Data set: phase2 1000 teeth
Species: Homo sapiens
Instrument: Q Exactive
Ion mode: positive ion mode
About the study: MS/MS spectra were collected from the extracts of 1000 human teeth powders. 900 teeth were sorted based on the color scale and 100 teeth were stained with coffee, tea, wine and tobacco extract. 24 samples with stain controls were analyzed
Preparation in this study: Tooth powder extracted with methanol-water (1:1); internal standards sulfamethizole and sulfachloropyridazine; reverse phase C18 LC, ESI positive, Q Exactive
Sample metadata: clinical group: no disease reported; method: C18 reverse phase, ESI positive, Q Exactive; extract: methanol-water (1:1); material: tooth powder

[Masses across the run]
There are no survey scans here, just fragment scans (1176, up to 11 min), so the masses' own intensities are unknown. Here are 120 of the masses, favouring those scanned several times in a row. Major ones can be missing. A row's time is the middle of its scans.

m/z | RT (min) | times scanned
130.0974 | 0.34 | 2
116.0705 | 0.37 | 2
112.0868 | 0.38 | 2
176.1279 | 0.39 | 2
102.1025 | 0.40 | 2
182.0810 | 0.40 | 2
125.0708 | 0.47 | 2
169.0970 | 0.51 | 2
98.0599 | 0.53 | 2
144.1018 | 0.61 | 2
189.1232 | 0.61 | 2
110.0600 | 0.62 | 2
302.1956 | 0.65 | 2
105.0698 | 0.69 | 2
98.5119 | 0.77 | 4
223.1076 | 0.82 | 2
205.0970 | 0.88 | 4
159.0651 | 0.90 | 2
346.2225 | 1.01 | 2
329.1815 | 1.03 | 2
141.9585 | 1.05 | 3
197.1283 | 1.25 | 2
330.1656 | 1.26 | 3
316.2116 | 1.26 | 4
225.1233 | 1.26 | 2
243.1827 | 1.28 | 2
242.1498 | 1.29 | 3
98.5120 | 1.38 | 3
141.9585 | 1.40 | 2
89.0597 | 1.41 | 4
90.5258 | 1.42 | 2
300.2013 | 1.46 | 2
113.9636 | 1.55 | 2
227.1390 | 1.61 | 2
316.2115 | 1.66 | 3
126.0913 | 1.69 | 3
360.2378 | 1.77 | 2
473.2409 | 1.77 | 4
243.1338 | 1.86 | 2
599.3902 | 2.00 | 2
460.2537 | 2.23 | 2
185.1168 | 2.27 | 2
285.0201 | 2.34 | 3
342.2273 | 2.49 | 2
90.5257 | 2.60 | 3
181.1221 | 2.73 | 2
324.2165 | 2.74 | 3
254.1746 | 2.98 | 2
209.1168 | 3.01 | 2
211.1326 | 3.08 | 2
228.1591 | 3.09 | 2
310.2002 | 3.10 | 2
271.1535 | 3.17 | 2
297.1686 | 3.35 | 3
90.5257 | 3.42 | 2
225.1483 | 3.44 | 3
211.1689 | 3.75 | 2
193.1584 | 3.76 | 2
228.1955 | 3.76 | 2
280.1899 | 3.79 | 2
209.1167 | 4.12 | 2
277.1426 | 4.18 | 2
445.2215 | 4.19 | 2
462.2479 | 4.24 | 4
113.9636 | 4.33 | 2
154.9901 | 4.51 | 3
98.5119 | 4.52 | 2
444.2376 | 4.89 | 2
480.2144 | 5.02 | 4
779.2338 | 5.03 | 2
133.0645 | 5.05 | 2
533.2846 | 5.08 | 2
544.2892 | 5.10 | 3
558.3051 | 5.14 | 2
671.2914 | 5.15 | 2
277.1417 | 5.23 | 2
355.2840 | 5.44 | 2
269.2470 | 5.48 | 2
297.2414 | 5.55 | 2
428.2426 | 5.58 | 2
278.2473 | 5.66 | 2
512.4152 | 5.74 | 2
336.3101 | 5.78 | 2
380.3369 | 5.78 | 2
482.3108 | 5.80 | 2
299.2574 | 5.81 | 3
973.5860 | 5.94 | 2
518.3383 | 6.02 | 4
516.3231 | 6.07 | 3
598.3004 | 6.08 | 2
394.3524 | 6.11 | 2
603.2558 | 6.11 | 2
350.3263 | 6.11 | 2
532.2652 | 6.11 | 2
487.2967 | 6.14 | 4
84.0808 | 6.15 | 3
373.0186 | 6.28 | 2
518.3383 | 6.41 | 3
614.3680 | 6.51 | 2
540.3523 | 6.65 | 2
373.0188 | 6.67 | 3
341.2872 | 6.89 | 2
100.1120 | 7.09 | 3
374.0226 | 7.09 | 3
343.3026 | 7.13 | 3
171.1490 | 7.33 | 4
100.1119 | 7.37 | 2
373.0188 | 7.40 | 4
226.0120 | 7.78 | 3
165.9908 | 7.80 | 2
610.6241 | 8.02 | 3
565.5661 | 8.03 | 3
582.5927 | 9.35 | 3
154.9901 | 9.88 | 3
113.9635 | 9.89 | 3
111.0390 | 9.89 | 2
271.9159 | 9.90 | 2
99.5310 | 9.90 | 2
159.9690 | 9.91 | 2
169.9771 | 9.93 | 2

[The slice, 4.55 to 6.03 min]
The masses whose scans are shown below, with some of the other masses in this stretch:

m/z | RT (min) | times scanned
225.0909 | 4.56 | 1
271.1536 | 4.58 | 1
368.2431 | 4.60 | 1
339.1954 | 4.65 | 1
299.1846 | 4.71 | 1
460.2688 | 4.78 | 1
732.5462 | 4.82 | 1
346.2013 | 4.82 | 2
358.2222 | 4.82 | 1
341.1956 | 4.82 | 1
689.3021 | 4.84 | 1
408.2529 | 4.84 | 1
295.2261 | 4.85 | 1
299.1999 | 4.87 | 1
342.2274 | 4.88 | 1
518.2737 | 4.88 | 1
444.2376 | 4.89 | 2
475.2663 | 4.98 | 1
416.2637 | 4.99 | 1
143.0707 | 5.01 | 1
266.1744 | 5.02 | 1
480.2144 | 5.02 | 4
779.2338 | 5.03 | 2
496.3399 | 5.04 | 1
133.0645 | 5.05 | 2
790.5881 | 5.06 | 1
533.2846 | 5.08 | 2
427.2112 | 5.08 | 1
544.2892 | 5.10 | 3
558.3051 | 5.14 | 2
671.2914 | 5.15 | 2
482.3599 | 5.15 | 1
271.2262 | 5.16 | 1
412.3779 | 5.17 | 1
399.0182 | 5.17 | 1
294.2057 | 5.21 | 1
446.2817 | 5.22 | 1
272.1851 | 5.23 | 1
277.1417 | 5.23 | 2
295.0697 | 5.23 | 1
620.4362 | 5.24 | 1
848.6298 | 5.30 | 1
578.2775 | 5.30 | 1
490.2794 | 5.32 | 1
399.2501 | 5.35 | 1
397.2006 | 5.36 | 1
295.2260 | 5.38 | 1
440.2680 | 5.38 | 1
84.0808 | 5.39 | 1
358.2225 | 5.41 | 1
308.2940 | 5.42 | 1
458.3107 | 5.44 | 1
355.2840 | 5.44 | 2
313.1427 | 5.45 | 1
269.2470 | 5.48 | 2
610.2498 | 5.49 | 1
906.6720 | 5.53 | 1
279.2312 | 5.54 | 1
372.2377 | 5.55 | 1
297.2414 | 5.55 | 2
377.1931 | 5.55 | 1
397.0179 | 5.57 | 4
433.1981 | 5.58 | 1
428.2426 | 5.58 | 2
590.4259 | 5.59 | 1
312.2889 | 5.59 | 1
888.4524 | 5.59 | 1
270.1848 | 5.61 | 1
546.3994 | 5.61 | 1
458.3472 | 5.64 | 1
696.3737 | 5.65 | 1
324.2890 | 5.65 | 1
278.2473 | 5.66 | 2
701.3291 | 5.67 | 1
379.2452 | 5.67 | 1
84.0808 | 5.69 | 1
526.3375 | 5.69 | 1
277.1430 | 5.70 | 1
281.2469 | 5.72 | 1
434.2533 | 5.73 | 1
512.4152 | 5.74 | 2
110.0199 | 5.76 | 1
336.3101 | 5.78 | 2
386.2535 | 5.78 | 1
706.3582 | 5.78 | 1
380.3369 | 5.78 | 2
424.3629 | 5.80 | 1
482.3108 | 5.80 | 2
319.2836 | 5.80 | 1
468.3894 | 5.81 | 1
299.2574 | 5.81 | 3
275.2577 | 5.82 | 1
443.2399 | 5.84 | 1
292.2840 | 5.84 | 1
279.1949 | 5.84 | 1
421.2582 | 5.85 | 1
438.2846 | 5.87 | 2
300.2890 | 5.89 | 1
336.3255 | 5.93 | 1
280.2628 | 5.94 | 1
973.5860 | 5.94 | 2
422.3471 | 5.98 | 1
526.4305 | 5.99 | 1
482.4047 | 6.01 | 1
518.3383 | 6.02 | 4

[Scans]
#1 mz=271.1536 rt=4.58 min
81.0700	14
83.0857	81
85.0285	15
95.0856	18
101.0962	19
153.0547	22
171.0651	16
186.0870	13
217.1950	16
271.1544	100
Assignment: Ion formula probably C14H23O5+. (p = 0.80).
Annotated peaks:
81.0700 C6H9+
83.0857 C6H11+
85.0285 C4H5O2+
95.0856 C7H11+
101.0962 C6H13O+
153.0547 C8H9O3+
171.0651 C8H11O4+
271.1544 C14H23O5+ (precursor)

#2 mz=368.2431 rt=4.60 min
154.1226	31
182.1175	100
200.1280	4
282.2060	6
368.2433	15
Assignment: Ion formula C20H34NO5+; adduct and structure open. (p = 0.97).
Annotated peaks:
154.1226 C9H16NO+
182.1175 C10H16NO2+
282.2060 C16H28NO3+
368.2433 C20H34NO5+ (precursor)

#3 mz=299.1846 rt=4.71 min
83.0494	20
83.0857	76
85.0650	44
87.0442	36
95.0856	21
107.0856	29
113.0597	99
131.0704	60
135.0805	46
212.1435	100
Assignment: Ion formula C16H27O5+; adduct and structure open. Another ion of the same compound would help confirm this. (p = 0.91).
Annotated peaks:
83.0494 C5H7O+
83.0857 C6H11+
85.0650 C5H9O+
87.0442 C4H7O2+
95.0856 C7H11+
107.0856 C8H11+
113.0597 C6H9O2+
131.0704 C6H11O3+
135.0805 C9H11O+

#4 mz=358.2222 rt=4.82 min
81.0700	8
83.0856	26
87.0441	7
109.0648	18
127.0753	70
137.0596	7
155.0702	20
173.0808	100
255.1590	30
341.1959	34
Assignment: Ion C18H32NO6+, likely [M+NH4]+ of C18H28O6; structure open. (p = 0.99).
Possible structures for C18H28O6 [M+NH4]+ (probability):
0.18 C=C(C)C(=O)OCCCCCCOC(=O)C1CCC(C(=O)O)CC1
0.07 C=C(C)C(=O)OCCCCCCOC(=O)C1(C(=O)O)CCCCC1
0.06 C=C(C)C(=O)OCCCCCCOC(=O)C1(C)CC(C)(C)OC1=O (in silico)
0.69 something else
Annotated peaks:
81.0700 C6H9+
83.0856 C6H11+
87.0441 C4H7O2+
109.0648 C7H9O+
127.0753 C7H11O2+
137.0596 C8H9O2+
155.0702 C8H11O3+
173.0808 C8H13O4+
255.1590 C14H23O4+
341.1959 C18H29O6+

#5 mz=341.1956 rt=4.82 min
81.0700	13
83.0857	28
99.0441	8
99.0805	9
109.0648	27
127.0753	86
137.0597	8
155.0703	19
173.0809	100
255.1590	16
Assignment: Elutes with scan 4, and together they fit one molecule, C18H28O6, as [M+NH4]+ there and [M+H]+ here. The ion is then C18H29O6+.
Annotated peaks:
81.0700 C6H9+
83.0857 C6H11+
99.0441 C5H7O2+
99.0805 C6H11O+
109.0648 C7H9O+
127.0753 C7H11O2+
137.0597 C8H9O2+
155.0703 C8H11O3+
173.0809 C8H13O4+
255.1590 C14H23O4+

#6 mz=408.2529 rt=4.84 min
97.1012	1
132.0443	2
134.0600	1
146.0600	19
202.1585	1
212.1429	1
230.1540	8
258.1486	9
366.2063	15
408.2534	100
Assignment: Ion C26H34NO3+, likely [M+H]+ of C26H33NO3; structure open. (p = 0.88).
Annotated peaks:
97.1012 C7H13+
132.0443 C8H6NO+
134.0600 C8H8NO+
146.0600 C9H8NO+
202.1585 C14H20N+
212.1429 C15H18N+
230.1540 C15H20NO+
258.1486 C16H20NO2+
366.2063 C23H28NO3+
408.2534 C26H34NO3+ (precursor)

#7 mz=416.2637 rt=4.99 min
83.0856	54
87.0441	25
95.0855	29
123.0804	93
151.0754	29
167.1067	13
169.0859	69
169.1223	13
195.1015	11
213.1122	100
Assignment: Ion C21H38NO7+, likely [M+NH4]+ of C21H34O7; structure open. (p = 0.99).
Annotated peaks:
83.0856 C6H11+
87.0441 C4H7O2+
95.0855 C7H11+
123.0804 C8H11O+
151.0754 C9H11O2+
167.1067 C10H15O2+
169.0859 C9H13O3+
169.1223 C10H17O2+
195.1015 C11H15O3+
213.1122 C11H17O4+

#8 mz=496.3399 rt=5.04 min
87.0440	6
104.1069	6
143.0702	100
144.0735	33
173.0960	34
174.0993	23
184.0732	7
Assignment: Ion formula C24H51NO7P+; adduct and structure open. (p = 1.00). Likely class: Glycerophospholipids.
Annotated peaks:
87.0440 C4H7O2+
104.1069 C5H14NO+
143.0702 C7H11O3+
173.0960 C12H13O+
184.0732 C5H15NO4P+

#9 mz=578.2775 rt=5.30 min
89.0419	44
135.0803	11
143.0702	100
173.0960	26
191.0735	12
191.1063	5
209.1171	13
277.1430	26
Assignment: Ion C30H44NO8S+, likely [M+NH4]+ of C30H40O8S; structure open. (p = 0.97). Likely class: Benzene and substituted derivatives.
Possible structures for C30H40O8S [M+NH4]+ (probability):
0.12 C=C(C)C(=O)OCC(O)COc1ccc(C(C)(C)c2ccc(OCC(O)COC(=O)C(C)(C)SC)cc2)cc1 (in silico)
0.88 something else
Annotated peaks:
89.0419 C4H9S+
135.0803 C9H11O+
143.0702 C7H11O3+
173.0960 C12H13O+
191.0735 C8H15O3S+
191.1063 C12H15O2+
209.1171 C12H17O3+
277.1430 C16H21O4+

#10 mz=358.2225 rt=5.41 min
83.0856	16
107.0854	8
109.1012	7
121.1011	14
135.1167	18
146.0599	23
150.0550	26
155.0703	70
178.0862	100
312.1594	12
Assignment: Ion formula probably C18H32NO6+. This scan alone may not settle the call. (p = 0.70).
Annotated peaks:
83.0856 C6H11+
107.0854 C8H11+
109.1012 C8H13+
121.1011 C9H13+
135.1167 C10H15+
146.0599 C9H8NO+
150.0550 C8H8NO2+
155.0703 C8H11O3+
178.0862 C10H12NO2+

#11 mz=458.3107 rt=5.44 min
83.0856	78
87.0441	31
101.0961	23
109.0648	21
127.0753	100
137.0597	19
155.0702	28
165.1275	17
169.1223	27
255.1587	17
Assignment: Ion C24H44NO7+, likely [M+NH4]+ of C24H40O7; structure open. (p = 0.78).
Annotated peaks:
83.0856 C6H11+
87.0441 C4H7O2+
101.0961 C6H13O+
109.0648 C7H9O+
127.0753 C7H11O2+
137.0597 C8H9O2+
155.0702 C8H11O3+
165.1275 C11H17O+
169.1223 C10H17O2+
255.1587 C14H23O4+

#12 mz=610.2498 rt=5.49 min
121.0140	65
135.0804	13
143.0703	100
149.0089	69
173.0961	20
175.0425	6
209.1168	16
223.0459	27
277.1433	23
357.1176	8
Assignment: Fragments with one fitting formula: 143.0703 C7H11O3+, 135.0804 C9H11O+.

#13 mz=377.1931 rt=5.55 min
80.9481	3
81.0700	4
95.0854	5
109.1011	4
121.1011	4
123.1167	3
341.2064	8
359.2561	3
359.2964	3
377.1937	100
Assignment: Ion C19H30NaO6+, likely [M+Na]+ of C19H30O6; structure open. (p = 0.77).
Annotated peaks:
81.0700 C6H9+
95.0854 C7H11+
109.1011 C8H13+
121.1011 C9H13+
123.1167 C9H15+
377.1937 C19H30NaO6+ (precursor)

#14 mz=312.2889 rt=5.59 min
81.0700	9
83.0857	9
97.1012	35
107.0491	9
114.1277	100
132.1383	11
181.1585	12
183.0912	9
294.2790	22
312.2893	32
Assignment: Ion formula C19H38NO2+; adduct and structure open. (p = 0.93).
Annotated peaks:
81.0700 C6H9+
83.0857 C6H11+
97.1012 C7H13+
107.0491 C7H7O+
114.1277 C7H16N+
132.1383 C7H18NO+
181.1585 C12H21O+
294.2790 C19H36NO+
312.2893 C19H38NO2+ (precursor)

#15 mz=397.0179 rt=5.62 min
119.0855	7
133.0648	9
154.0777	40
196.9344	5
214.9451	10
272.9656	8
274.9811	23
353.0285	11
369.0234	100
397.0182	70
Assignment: Losses from the precursor: CO to 369.0234, CO2 to 353.0285. Fragments with one fitting formula: 119.0855 C9H11+. Candidate ion formulas, none certain: C19H14BrN2O3+, score 0.26.

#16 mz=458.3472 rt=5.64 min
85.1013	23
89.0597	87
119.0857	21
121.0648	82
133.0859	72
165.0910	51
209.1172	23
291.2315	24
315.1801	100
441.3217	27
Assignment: Ion C25H48NO6+, likely [M+NH4]+ of C25H44O6; structure open. (p = 1.00). Likely class: Benzene and substituted derivatives.
Possible structures for C25H44O6 [M+NH4]+ (probability):
0.28 CCCCCCC(C)(C)c1ccc(OCCOCCOCCOCCOCCO)cc1
0.14 CCCCCCCCCc1ccc(OCCOCCOCCOCCOCCO)cc1
0.58 something else
Annotated peaks:
85.1013 C6H13+
119.0857 C9H11+
121.0648 C8H9O+
165.0910 C10H13O2+
209.1172 C12H17O3+
315.1801 C16H27O6+
441.3217 C25H45O6+

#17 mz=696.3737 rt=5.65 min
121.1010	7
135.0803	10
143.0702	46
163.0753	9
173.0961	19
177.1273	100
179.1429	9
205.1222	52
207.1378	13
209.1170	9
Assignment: Ion C39H54NO10+, likely [M+NH4]+ of C39H50O10; structure open. (p = 0.80).
Annotated peaks:
121.1010 C9H13+
135.0803 C9H11O+
143.0702 C7H11O3+
163.0753 C10H11O2+
173.0961 C12H13O+
177.1273 C12H17O+
179.1429 C12H19O+
205.1222 C13H17O2+
207.1378 C13H19O2+
209.1170 C12H17O3+

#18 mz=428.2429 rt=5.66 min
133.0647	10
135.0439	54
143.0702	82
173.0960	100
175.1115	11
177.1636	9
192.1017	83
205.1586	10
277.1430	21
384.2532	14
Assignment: Ion formula probably C25H34NO5+. (p = 0.84).
Annotated peaks:
133.0647 C9H9O+
135.0439 C8H7O2+
143.0702 C7H11O3+
173.0960 C12H13O+
175.1115 C12H15O+
177.1636 C13H21+
192.1017 C11H14NO2+
205.1586 C14H21O+
277.1430 C16H21O4+
384.2532 C24H34NO3+

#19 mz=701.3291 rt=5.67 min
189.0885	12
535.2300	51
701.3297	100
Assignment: Comes out with scan 17, and together they fit one molecule, C39H50O10, as [M+NH4]+ there and [M+Na]+ here. The ion is then C39H50NaO10+.
Annotated peaks:
189.0885 C10H14NaO2+
535.2300 C29H36NaO8+
701.3297 C39H50NaO10+ (precursor)

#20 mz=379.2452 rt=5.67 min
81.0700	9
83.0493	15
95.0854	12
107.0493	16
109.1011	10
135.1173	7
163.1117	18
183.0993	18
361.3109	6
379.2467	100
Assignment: Fragments with one fitting formula: 163.1117 C11H15O+, 135.1173 C10H15+, 109.1011 C8H13+, 107.0493 C7H7O+, 95.0854 C7H11+, 83.0493 C5H7O+, 81.0700 C6H9+. Candidate ion formulas, none certain: C20H36NaO5+, score 0.08.

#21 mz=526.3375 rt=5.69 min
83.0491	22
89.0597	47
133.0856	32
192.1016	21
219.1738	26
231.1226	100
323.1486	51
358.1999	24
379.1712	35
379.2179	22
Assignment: Ion formula probably C28H48NO8+. (p = 0.79).
Annotated peaks:
83.0491 C5H7O+
192.1016 C11H14NO2+
219.1738 C15H23O+
231.1226 C11H19O5+
323.1486 C17H23O6+
358.1999 C18H30O7+•

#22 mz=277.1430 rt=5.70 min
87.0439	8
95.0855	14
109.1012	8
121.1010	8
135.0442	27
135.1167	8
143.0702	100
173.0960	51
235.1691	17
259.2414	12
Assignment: Ion formula probably C16H21O4+. (p = 0.53).
Possible structures for C16H20O4 [M+H]+ (probability):
0.08 C=C(C)C(=O)OCC(O)COc1ccc2c(c1)C2CC
0.04 C=CCc1ccccc1OCC(O)COC(=O)C(=C)C (in silico)
0.88 something else
Annotated peaks:
87.0439 C4H7O2+
95.0855 C7H11+
109.1012 C8H13+
121.1010 C9H13+
135.0442 C8H7O2+
135.1167 C10H15+
143.0702 C7H11O3+
173.0960 C12H13O+

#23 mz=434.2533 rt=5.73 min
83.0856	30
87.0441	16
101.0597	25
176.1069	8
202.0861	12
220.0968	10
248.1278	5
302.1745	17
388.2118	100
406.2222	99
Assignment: Ion C24H36NO6+, likely [M+H]+ of C24H35NO6; structure open. (p = 0.88). Likely class: Quinolines and derivatives.
Possible structures for C24H35NO6 [M+H]+ (probability):
0.13 CCOC(=O)c1cnc2cc(OCC)c(OCCCCCCCCCCO)cc2c1O (in silico)
0.06 CCCCCCCCCCOc1cc2c(O)c(C(=O)OCC)cnc2c(O)c1OCC (in silico)
0.81 something else
Annotated peaks:
83.0856 C6H11+
87.0441 C4H7O2+
101.0597 C5H9O2+
176.1069 C11H14NO+
202.0861 C12H12NO2+
220.0968 C12H14NO3+
248.1278 C14H18NO3+
302.1745 C18H24NO3+
388.2118 C22H30NO5+
406.2222 C22H32NO6+

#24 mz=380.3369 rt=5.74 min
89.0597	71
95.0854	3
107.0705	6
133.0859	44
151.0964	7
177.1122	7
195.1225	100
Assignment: Tentatively 3,6,9,12-Tetraoxatetracosan-1-ol, CCCCCCCCCCCCOCCOCCOCCOCCO or a related isomer (C20H42O5, [M+NH4]+). (p = 0.69). Likely class: Organooxygen compounds.
Annotated peaks:
107.0705 C4H11O3+
151.0964 C6H15O4+
195.1225 C8H19O5+

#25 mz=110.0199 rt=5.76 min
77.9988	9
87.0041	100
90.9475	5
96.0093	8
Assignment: Likely inorganic or metal-containing ion. This scan alone may not settle the call. (p = 0.90)

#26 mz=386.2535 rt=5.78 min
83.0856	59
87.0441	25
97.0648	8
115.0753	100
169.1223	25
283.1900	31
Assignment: Ion C20H36NO6+, likely [M+NH4]+ of C20H32O6; structure open. (p = 0.92). Likely class: Fatty Acyls.
Annotated peaks:
83.0856 C6H11+
87.0441 C4H7O2+
97.0648 C6H9O+
115.0753 C6H11O2+
169.1223 C10H17O2+
283.1900 C16H27O4+

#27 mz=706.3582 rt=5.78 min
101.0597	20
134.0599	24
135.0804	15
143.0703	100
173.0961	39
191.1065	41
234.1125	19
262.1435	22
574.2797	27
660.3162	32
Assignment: Losses from the precursor: C2H6O to 660.3162. Fragments with one fitting formula: 143.0703 C7H11O3+, 135.0804 C9H11O+, 101.0597 C5H9O2+. Candidate ion formulas, none certain: C40H52NO10+, score 0.42.

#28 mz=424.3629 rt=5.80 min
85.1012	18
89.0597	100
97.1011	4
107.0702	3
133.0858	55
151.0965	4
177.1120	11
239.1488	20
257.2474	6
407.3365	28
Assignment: Likely Laureth-5, CCCCCCCCCCCCOCCOCCOCCOCCOCCO or a close isomer (C22H46O6, [M+NH4]+). (p = 0.82).
Annotated peaks:
85.1012 C6H13+
151.0965 C6H15O4+
239.1488 C10H23O6+
407.3365 C22H47O6+

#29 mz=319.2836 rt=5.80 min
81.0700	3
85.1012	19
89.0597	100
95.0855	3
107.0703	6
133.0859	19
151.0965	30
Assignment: Tentative: Triethylene Glycol Monododecyl Ether (C18H38O4, [M+H]+), CCCCCCCCCCCCOCCOCCOCCO, or a close isomer. Chain, branch and double-bond positions are not determined.
Annotated peaks:
85.1012 C6H13+
107.0703 C4H11O3+
151.0965 C6H15O4+

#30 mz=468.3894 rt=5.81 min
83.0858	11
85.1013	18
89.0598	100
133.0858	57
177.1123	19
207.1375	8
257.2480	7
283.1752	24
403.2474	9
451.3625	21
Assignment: Ion C24H54NO7+, likely [M+NH4]+ of C24H50O7; structure open. (p = 0.81).
Possible structures for C24H50O7 [M+NH4]+ (probability):
0.38 Hexaethylene glycol monododecyl ether, CCCCCCCCCCCCOCCOCCOCCOCCOCCOCCO
0.05 CCCCCCCCCCC(C)OCCOCCOCCOCCOCCOCCO (in silico)
0.57 something else
Annotated peaks:
83.0858 C6H11+
85.1013 C6H13+
207.1375 C13H19O2+
257.2480 C16H33O2+
283.1752 C12H27O7+
451.3625 C24H51O7+

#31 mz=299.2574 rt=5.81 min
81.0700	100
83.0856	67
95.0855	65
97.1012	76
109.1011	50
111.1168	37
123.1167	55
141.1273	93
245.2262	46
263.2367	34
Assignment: Ion formula C18H35O3+; adduct and structure open. (p = 1.00).
Annotated peaks:
81.0700 C6H9+
83.0856 C6H11+
95.0855 C7H11+
97.1012 C7H13+
109.1011 C8H13+
111.1168 C8H15+
123.1167 C9H15+
141.1273 C9H17O+
245.2262 C18H29+
263.2367 C18H31O+

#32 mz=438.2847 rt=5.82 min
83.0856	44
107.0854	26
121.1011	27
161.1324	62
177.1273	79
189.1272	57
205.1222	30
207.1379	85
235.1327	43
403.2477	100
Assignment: Ion C24H40NO6+, likely [M+NH4]+ of C24H36O6; structure open. (p = 0.97).
Annotated peaks:
83.0856 C6H11+
107.0854 C8H11+
121.1011 C9H13+
161.1324 C12H17+
177.1273 C12H17O+
189.1272 C13H17O+
205.1222 C13H17O2+
207.1379 C13H19O2+
235.1327 C14H19O3+
403.2477 C24H35O5+

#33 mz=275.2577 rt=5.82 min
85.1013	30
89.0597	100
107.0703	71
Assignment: Ion formula C16H35O3+; adduct and structure open. (p = 1.00). Likely class: Organooxygen compounds.
Annotated peaks:
85.1013 C6H13+
107.0703 C4H11O3+

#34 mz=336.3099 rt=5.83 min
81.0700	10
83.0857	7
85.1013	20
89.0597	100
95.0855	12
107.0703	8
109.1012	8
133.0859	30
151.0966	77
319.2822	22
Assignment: Elutes with scan 29, and the two masses fit one molecule, C18H38O4, as [M+H]+ there and [M+NH4]+ here. Likely Triethylene Glycol Monododecyl Ether, CCCCCCCCCCCCOCCOCCOCCO or a close isomer (C18H38O4, [M+NH4]+). (p = 0.71). Likely class: Organooxygen compounds.
Annotated peaks:
81.0700 C6H9+
83.0857 C6H11+
85.1013 C6H13+
95.0855 C7H11+
107.0703 C4H11O3+
109.1012 C8H13+
151.0966 C6H15O4+

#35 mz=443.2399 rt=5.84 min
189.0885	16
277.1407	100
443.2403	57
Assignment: Comes out with scan 32, and the two masses fit one molecule, C24H36O6, as [M+NH4]+ there and [M+Na]+ here. The ion is then C24H36NaO6+.
Annotated peaks:
189.0885 C10H14NaO2+
277.1407 C14H22NaO4+
443.2403 C24H36NaO6+ (precursor)

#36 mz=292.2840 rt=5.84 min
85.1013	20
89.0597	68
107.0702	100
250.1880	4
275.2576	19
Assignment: Tentatively 2-(2-dodecoxyethoxy)ethanol, CCCCCCCCCCCCOCCOCCO or a related isomer (C16H34O3, [M+NH4]+). (p = 0.54). Likely class: Organooxygen compounds.
Annotated peaks:
85.1013 C6H13+
107.0702 C4H11O3+
275.2576 C16H35O3+

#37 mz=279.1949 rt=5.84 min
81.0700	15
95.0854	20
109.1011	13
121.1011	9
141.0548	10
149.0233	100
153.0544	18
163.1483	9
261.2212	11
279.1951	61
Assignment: Ion formula C17H27O3+; adduct and structure open.

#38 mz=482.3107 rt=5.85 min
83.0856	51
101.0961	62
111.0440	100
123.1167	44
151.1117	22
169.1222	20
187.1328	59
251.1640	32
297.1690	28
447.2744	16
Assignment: Ion formula C26H44NO7+; adduct and structure open. (p = 0.94).
Annotated peaks:
83.0856 C6H11+
101.0961 C6H13O+
111.0440 C6H7O2+
123.1167 C9H15+
151.1117 C10H15O+
169.1222 C10H17O2+
187.1328 C10H19O3+
251.1640 C15H23O3+
297.1690 C16H25O5+
447.2744 C26H39O6+

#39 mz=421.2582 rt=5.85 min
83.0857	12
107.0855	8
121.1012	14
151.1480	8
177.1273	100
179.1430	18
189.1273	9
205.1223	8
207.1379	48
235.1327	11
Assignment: Comes out with scan 32, and the two masses fit one molecule, C24H36O6, as [M+NH4]+ there and [M+H]+ here. So this ion is probably C24H37O6+.
Annotated peaks:
83.0857 C6H11+
107.0855 C8H11+
121.1012 C9H13+
151.1480 C11H19+
177.1273 C12H17O+
179.1430 C12H19O+
189.1273 C13H17O+
205.1223 C13H17O2+
207.1379 C13H19O2+
235.1327 C14H19O3+

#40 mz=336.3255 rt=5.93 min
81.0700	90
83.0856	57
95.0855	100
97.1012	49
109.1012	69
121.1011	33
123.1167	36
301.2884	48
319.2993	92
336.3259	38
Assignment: Ion C22H42NO+, likely [M+H]+ of C22H41NO; structure open. (p = 0.95).
Annotated peaks:
81.0700 C6H9+
83.0856 C6H11+
95.0855 C7H11+
97.1012 C7H13+
109.1012 C8H13+
121.1011 C9H13+
123.1167 C9H15+
301.2884 C22H37+
319.2993 C22H39O+
336.3259 C22H42NO+ (precursor)

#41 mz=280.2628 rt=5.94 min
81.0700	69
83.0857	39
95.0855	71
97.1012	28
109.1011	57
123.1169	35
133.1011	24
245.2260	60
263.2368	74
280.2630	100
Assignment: Ion formula C18H34NO+; adduct and structure open. (p = 0.99).
Annotated peaks:
81.0700 C6H9+
83.0857 C6H11+
95.0855 C7H11+
97.1012 C7H13+
109.1011 C8H13+
123.1169 C9H15+
133.1011 C10H13+
245.2260 C18H29+
263.2368 C18H31O+
280.2630 C18H34NO+ (precursor)

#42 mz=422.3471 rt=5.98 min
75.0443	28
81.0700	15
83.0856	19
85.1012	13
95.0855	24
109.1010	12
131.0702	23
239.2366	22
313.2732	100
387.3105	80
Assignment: Ion C22H48NO6+, likely [M+NH4]+ of C22H44O6; structure open. (p = 1.00).
Possible structures for C22H44O6 [M+NH4]+ (probability):
0.44 [3-(2,3-dihydroxypropoxy)-2-hydroxypropyl] hexadecanoate, CCCCCCCCCCCCCCCC(=O)OCC(O)COCC(O)CO
0.05 CC(C)CCCCCCCCCCCCC(=O)OCC(O)COCC(O)CO
0.04 [2-(2,3-dihydroxypropoxy)-3-hydroxypropyl] hexadecanoate, CCCCCCCCCCCCCCCC(=O)OCC(CO)OCC(O)CO
0.03 CCCCCCCCCCCCCCCC(=O)OC(CO)COCC(O)CO (in silico)
0.44 something else
Annotated peaks:
75.0443 C3H7O2+
81.0700 C6H9+
83.0856 C6H11+
85.1012 C6H13+
95.0855 C7H11+
109.1010 C8H13+
131.0702 C6H11O3+
313.2732 C19H37O3+
387.3105 C22H43O5+

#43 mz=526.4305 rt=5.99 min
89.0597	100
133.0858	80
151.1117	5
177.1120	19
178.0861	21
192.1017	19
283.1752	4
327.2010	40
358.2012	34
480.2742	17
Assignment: Ion formula C27H60NO8+; adduct and structure open. (p = 0.99). Likely class: Organooxygen compounds.
Annotated peaks:
151.1117 C10H15O+
178.0861 C10H12NO2+
192.1017 C11H14NO2+
283.1752 C12H27O7+
327.2010 C14H31O8+

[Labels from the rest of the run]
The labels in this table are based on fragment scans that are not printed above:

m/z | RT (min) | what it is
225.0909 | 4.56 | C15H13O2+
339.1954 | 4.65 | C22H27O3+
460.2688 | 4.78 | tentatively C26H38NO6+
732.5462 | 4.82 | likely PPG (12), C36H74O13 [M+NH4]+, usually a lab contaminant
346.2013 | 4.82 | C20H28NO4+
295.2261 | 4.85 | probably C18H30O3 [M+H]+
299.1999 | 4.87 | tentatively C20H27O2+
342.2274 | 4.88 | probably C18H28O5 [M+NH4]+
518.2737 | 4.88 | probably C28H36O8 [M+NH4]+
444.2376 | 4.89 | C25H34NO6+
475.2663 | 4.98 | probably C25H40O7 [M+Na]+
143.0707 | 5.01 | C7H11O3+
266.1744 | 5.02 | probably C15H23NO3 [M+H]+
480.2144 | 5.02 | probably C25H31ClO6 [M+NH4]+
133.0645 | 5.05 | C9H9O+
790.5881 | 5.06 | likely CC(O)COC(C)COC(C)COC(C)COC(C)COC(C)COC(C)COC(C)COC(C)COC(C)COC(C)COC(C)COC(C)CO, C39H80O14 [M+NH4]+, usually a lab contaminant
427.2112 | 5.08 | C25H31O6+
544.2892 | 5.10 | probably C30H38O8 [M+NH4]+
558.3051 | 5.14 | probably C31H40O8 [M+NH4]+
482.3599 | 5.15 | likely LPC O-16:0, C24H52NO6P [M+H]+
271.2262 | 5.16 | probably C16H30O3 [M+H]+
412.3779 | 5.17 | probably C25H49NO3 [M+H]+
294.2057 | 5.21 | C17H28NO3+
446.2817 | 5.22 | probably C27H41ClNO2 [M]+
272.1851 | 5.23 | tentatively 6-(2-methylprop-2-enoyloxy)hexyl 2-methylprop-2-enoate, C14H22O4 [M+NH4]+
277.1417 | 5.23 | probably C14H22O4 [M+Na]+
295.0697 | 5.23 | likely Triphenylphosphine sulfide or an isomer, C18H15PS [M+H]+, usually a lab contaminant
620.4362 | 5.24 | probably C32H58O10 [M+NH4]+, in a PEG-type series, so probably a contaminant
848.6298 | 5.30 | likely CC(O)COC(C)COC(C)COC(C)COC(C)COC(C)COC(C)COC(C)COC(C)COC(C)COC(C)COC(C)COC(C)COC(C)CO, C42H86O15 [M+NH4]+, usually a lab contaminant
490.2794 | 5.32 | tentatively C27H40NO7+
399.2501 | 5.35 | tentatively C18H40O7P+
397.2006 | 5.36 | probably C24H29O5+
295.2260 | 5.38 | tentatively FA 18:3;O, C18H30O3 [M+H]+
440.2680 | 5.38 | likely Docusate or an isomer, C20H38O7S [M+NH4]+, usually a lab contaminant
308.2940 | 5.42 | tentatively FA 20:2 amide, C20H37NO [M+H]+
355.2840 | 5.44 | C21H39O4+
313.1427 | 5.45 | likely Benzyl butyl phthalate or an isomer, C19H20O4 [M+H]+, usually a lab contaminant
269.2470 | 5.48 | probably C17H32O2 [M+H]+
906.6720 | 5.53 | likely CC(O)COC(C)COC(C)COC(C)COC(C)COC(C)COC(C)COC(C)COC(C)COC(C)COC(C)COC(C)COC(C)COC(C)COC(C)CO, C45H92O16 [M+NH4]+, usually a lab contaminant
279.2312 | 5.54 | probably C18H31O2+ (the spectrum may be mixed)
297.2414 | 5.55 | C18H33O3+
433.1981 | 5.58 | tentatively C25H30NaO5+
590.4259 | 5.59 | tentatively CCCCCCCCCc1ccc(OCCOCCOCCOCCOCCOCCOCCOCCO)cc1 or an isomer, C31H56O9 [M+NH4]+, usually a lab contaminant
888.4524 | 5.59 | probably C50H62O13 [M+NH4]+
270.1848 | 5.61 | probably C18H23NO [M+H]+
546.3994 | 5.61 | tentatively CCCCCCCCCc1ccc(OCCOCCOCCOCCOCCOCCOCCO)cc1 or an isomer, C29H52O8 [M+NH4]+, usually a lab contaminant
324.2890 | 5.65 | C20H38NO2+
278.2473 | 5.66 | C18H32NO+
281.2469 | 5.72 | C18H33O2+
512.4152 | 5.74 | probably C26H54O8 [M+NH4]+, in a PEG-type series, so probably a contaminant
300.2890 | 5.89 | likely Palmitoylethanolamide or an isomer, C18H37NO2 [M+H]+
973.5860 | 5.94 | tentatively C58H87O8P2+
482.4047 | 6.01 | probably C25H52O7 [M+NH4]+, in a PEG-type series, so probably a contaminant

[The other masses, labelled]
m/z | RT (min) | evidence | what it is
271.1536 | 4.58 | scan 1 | tentatively C14H23O5+
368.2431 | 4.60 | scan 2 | C20H34NO5+
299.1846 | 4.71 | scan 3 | probably C16H27O5+
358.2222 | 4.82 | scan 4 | probably C18H28O6 [M+NH4]+
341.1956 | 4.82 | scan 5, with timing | probably [M+H]+ of the molecule that gives 358.2222 (C18H28O6)
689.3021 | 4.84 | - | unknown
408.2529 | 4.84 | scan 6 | probably C26H33NO3 [M+H]+
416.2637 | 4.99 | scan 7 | probably C21H34O7 [M+NH4]+
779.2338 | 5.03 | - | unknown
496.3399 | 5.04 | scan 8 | C24H51NO7P+
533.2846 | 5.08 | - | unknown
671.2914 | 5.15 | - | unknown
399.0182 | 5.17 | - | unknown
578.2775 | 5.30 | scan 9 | probably C30H40O8S [M+NH4]+
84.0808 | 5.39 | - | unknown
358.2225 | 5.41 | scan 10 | tentatively C18H32NO6+
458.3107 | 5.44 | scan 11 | probably C24H40O7 [M+NH4]+
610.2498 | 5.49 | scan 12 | unknown
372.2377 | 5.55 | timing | probably [M+NH4]+ of the molecule that gives 377.1931 (C19H30O6)
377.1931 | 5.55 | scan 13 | probably C19H30O6 [M+Na]+
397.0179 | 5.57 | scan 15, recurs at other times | unknown (perhaps background, or a peak's tail)
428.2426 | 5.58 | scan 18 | tentatively C25H34NO5+
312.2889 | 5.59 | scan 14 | C19H38NO2+
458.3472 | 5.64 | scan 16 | probably C25H44O6 [M+NH4]+
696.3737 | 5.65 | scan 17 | probably C39H50O10 [M+NH4]+
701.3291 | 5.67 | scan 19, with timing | probably [M+Na]+ of the molecule that gives 696.3737 (C39H50O10)
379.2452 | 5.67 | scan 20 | unknown
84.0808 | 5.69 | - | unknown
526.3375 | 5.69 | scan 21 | tentatively C28H48NO8+
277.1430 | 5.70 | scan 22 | tentatively C16H21O4+
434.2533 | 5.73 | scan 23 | probably C24H35NO6 [M+H]+
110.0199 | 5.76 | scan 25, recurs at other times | probably an inorganic or metal-containing ion (perhaps background, or a peak's tail)
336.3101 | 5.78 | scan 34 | likely Triethylene Glycol Monododecyl Ether or an isomer, C18H38O4 [M+NH4]+, usually a lab contaminant
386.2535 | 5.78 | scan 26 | probably C20H32O6 [M+NH4]+
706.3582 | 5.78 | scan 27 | unknown
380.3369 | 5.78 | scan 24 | tentatively 3,6,9,12-Tetraoxatetracosan-1-ol or an isomer, C20H42O5 [M+NH4]+, usually a lab contaminant
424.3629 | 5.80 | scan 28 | likely Laureth-5 or an isomer, C22H46O6 [M+NH4]+, usually a lab contaminant
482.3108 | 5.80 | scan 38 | C26H44NO7+
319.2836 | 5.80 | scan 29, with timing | probably [M+H]+ of the molecule that gives 336.3101 (likely Triethylene Glycol Monododecyl Ether or an isomer), usually a lab contaminant
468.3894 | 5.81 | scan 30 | probably C24H50O7 [M+NH4]+, in a PEG-type series, so probably a contaminant
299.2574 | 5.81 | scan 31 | C18H35O3+
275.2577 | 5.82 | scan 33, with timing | probably [M+H]+ of the molecule that gives 292.2840 (tentatively 2-(2-dodecoxyethoxy)ethanol or an isomer), usually a lab contaminant
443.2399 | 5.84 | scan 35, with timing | probably [M+Na]+ of the molecule that gives 438.2846 (C24H36O6)
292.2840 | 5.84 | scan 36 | tentatively 2-(2-dodecoxyethoxy)ethanol or an isomer, C16H34O3 [M+NH4]+, usually a lab contaminant
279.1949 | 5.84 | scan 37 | probably C17H27O3+
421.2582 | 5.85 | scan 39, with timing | probably [M+H]+ of the molecule that gives 438.2846 (C24H36O6)
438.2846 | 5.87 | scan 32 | probably C24H36O6 [M+NH4]+
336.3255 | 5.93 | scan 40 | probably C22H41NO [M+H]+
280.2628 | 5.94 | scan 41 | C18H34NO+
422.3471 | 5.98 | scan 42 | probably C22H44O6 [M+NH4]+
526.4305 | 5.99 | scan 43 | C27H60NO8+, in a PEG-type series, so probably a contaminant
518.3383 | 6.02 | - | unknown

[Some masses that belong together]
- At 4.82 min, 2 masses probably come from one molecule, C18H28O6: 358.2222 [M+NH4]+ and 341.1956 [M+H]+.
- At 5.55 min, 2 masses probably come from one molecule, C19H30O6: 377.1931 [M+Na]+ and 372.2377 [M+NH4]+.
- At 5.65 min, 2 masses probably come from one molecule, C39H50O10: 696.3737 [M+NH4]+ and 701.3291 [M+Na]+.
- At 5.78 min, 2 masses probably come from one molecule, likely Triethylene Glycol Monododecyl Ether or an isomer (C18H38O4), usually a lab contaminant: 336.3101 [M+NH4]+ and 319.2836 [M+H]+.
- At 5.84 min, 2 masses probably come from one molecule, tentatively 2-(2-dodecoxyethoxy)ethanol or an isomer (C16H34O3), usually a lab contaminant: 292.2840 [M+NH4]+ and 275.2577 [M+H]+.
- At 5.87 min, 3 masses probably come from one molecule, C24H36O6: 438.2846 [M+NH4]+, 421.2582 [M+H]+ and 443.2399 [M+Na]+.